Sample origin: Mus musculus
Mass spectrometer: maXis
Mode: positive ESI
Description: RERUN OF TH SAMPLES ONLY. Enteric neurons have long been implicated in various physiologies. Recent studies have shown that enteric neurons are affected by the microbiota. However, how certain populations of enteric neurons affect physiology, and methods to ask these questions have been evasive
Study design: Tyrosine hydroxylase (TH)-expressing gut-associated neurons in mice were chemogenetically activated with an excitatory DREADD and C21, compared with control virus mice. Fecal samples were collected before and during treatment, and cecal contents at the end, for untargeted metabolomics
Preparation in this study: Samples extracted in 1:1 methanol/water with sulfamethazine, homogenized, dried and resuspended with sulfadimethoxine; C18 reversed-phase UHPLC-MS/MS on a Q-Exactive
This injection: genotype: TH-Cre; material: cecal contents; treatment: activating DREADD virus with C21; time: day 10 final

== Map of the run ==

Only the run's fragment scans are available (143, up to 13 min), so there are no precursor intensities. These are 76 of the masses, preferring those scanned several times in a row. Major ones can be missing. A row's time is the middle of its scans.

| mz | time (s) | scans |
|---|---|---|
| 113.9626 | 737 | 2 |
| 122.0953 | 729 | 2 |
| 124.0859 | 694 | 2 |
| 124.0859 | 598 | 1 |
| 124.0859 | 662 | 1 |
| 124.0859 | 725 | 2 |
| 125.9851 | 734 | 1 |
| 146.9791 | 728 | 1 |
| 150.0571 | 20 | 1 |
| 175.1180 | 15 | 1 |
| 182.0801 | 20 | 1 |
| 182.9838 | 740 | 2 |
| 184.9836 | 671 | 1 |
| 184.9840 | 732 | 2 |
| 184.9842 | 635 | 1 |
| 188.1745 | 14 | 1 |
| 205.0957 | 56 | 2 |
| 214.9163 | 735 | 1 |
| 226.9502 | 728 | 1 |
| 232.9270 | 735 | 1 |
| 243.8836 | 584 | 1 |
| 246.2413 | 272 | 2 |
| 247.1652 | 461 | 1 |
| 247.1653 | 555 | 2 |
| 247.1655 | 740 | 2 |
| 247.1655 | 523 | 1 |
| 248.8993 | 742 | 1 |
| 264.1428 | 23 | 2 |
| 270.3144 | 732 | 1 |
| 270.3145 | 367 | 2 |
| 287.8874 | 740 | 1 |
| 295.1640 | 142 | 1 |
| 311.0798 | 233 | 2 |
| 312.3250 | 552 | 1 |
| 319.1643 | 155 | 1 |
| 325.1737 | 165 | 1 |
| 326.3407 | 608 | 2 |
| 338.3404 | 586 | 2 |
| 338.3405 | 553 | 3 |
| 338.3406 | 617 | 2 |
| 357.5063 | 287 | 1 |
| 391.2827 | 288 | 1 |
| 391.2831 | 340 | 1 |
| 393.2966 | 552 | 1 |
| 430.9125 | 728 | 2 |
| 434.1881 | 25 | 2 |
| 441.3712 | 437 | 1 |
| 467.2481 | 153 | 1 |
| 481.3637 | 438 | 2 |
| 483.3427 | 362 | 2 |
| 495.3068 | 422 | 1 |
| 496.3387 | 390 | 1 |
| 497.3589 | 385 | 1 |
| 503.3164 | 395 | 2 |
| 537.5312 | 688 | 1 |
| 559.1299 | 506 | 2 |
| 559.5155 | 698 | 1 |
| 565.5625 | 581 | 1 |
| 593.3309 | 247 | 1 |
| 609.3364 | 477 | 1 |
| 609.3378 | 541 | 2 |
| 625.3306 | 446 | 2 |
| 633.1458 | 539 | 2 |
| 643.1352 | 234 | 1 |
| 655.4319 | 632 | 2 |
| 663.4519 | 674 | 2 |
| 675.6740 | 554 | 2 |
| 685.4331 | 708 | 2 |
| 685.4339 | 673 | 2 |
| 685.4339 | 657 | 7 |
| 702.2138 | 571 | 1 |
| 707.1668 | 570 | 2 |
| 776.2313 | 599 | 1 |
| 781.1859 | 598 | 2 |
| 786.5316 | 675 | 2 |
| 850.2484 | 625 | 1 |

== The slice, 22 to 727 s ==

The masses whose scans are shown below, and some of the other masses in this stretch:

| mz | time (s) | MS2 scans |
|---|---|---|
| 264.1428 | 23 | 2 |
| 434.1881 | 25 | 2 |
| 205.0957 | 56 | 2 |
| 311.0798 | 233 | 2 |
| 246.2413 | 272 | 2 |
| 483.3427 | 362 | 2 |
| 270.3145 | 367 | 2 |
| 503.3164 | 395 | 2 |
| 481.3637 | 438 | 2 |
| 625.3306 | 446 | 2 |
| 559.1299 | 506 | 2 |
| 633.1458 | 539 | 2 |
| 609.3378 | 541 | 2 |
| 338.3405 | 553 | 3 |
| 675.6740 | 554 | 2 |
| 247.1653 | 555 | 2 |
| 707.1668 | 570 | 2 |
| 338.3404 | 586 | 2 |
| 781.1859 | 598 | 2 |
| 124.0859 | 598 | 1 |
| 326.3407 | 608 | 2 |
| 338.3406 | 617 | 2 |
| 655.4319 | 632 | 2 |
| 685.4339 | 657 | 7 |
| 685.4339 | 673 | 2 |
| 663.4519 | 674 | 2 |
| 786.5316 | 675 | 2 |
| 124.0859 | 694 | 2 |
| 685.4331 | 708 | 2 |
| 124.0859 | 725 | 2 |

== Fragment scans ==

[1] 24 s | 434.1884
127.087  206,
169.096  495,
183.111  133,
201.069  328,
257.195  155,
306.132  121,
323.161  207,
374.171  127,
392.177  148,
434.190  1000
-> Best ion formula, uncertain: C17H32N5O4S2+. (p = 0.53).
Fragment ions: 183.111 C7H13N5O+•; 392.177 C15H30N5O3S2+ (C2H2O lost); 434.190 precursor

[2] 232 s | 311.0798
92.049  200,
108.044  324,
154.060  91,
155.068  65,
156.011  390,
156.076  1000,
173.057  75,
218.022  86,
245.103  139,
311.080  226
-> [M+H]+ of C12H14N4O4S, probably Sulfadimethoxine, COc1cc(NS(=O)(=O)c2ccc(N)cc2)nc(OC)n1. (p = 0.79). Likely class: Benzene and substituted derivatives.
Fragment ions: 92.049 C6H6N+ (piece *c1ccc(N)cc1); 108.044 C6H6NO+; 154.060 C6H8N3O2+ (piece *Nc1cc(OC)nc(OC)n1); 156.011 C6H6NO2S+ (piece *S(=O)(=O)c1ccc(N)cc1); 156.076 C6H10N3O2+ (piece *Nc1cc(OC)nc(OC)n1); 218.022 C6H8N3O4S+ (piece *S(=O)(=O)Nc1cc(OC)nc(OC)n1); 245.103 C12H13N4O2+ (H2O2S lost); 311.080 precursor
Structure candidates for C12H14N4O4S [M+H]+, most likely first: Sulfadimethoxine, COc1cc(NS(=O)(=O)c2ccc(N)cc2)nc(OC)n1 (0.79); sulphamoprine, COc1cc(OC)nc(NS(=O)(=O)c2ccc(N)cc2)n1 (0.09); Sulfadoxine, COc1ncnc(NS(=O)(=O)c2ccc(N)cc2)c1OC (0.05); something else (0.07)

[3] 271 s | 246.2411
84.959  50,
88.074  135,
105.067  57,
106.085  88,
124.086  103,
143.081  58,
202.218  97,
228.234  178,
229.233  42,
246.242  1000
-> The ion is C14H32NO2+. This scan alone may not settle the call.

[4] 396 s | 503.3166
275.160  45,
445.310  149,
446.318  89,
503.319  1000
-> Likely formula C24H48O9 ([M+Na]+, ion C24H48NaO9+). This scan alone may not settle the call. (p = 0.74).
Fragment ions: 445.310 C22H46NaO7+ (C2H2O2 lost); 503.319 precursor
Structure candidates for C24H48O9 [M+Na]+, most likely first: CCCCCCCCCCOCCOCCOCCOCCOCCOCCOCC(=O)O (0.33); something else (0.67)

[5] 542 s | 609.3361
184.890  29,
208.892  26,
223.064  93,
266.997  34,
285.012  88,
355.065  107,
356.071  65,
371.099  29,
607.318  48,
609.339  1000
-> Reads as siloxane background ion. (p = 0.95)

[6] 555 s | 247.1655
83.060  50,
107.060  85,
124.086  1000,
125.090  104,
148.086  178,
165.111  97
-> Best ion formula, uncertain: C12H19N6+. (p = 0.74).
Fragment ions: 83.060 C4H7N2+; 107.060 C6H7N2+; 124.086 C6H10N3+; 148.086 C8H10N3+ (C4H9N3 lost)

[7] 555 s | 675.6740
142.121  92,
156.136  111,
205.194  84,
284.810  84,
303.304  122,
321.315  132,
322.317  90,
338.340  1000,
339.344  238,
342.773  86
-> The ion is C44H87N2O2+. This scan alone may not settle the call. (p = 0.97).
Fragment ions: 142.121 C8H16NO+; 205.194 C15H25+; 321.315 C22H41O+; 338.340 C22H44NO+

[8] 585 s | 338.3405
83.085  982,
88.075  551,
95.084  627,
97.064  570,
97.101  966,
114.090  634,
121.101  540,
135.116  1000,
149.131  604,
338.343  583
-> Candidate ion formulas, none certain: C22H44NO+, score 0.85. Top candidate: [M+H]+ of C22H43NO. Assuming C22H44NO+: fragments: 135.116 C10H15+, 121.101 C9H13+, 114.090 C6H12NO+, 97.101 C7H13+, 97.064 C6H9O+, 95.084 C7H11+, 88.075 C4H10NO+, 83.085 C6H11+. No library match.

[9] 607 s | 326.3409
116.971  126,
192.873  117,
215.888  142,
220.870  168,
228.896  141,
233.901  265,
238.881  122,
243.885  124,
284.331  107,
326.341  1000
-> Precursor loses C2H2O to 284.331. No formula scored well. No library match.

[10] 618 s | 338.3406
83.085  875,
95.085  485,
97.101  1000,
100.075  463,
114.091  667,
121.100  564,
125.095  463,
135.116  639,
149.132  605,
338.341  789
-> Likely formula C22H43NO ([M+H]+, ion C22H44NO+). (p = 0.96). Likely class: Fatty Acyls.
Fragment ions: 83.085 C6H11+; 95.085 C7H11+; 97.101 C7H13+; 100.075 C5H10NO+; 114.091 C6H12NO+; 125.095 C8H13O+; 135.116 C10H15+; 149.132 C11H17+; 338.341 precursor

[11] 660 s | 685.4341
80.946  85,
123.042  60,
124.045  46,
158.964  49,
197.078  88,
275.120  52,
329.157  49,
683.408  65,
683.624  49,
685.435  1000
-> Best ion formula, uncertain: C42H63NaO4P+. This ion alone may not settle the call.

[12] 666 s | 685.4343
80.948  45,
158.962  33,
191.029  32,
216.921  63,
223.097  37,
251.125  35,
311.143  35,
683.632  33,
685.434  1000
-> Best ion formula, uncertain: C42H63NaO4P+. This ion alone may not settle the call.

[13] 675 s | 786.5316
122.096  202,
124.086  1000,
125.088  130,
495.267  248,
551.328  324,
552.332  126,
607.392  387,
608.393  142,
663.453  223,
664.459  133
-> By mass alone: 124.086 C6H10N3+, 122.096 C8H12N+. No formula scored well. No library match.

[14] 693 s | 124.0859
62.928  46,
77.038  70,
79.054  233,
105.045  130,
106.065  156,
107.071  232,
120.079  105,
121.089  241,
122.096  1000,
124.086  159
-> By mass alone: 79.054 C6H7+, 77.038 C6H5+. No formula scored well. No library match.

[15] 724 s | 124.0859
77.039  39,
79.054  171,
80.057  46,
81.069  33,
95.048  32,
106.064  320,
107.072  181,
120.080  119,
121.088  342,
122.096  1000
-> By mass alone: 79.054 C6H7+. No formula scored well. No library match.

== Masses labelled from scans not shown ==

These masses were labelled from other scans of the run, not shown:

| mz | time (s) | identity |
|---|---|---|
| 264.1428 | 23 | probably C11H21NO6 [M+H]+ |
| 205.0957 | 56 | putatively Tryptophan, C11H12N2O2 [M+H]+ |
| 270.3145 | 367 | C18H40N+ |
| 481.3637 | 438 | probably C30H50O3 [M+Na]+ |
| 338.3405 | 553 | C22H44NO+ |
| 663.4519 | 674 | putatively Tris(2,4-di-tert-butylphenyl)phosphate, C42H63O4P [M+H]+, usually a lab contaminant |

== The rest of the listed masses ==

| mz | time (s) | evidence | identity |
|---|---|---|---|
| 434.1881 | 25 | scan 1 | tentatively C17H32N5O4S2+ |
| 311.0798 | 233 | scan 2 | likely Sulfadimethoxine, C12H14N4O4S [M+H]+, often an added standard |
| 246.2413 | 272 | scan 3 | probably C14H32NO2+ |
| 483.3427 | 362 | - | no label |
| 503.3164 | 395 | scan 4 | probably C24H48O9 [M+Na]+ |
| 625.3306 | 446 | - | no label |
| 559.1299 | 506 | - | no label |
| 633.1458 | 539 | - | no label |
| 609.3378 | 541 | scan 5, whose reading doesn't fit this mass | no label |
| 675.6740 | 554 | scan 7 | probably C44H87N2O2+ |
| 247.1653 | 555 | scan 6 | tentatively C12H19N6+ |
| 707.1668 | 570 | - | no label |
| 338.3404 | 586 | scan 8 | no label |
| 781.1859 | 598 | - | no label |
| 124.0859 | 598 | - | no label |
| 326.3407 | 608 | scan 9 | no label |
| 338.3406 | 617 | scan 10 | probably C22H43NO [M+H]+ |
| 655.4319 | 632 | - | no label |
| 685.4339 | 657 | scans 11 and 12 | tentatively C42H63NaO4P+ |
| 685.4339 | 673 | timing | probably [M+Na]+ of the molecule that gives 663.4519 (putatively Tris(2,4-di-tert-butylphenyl)phosphate), usually a lab contaminant |
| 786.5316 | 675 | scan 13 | no label |
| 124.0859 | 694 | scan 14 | no label |
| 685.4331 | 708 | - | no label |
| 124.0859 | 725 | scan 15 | no label |

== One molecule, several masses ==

- At 674 s, 2 masses probably come from one molecule, putatively Tris(2,4-di-tert-butylphenyl)phosphate (C42H63O4P), usually a lab contaminant: 663.4519 [M+H]+ and 685.4339 [M+Na]+.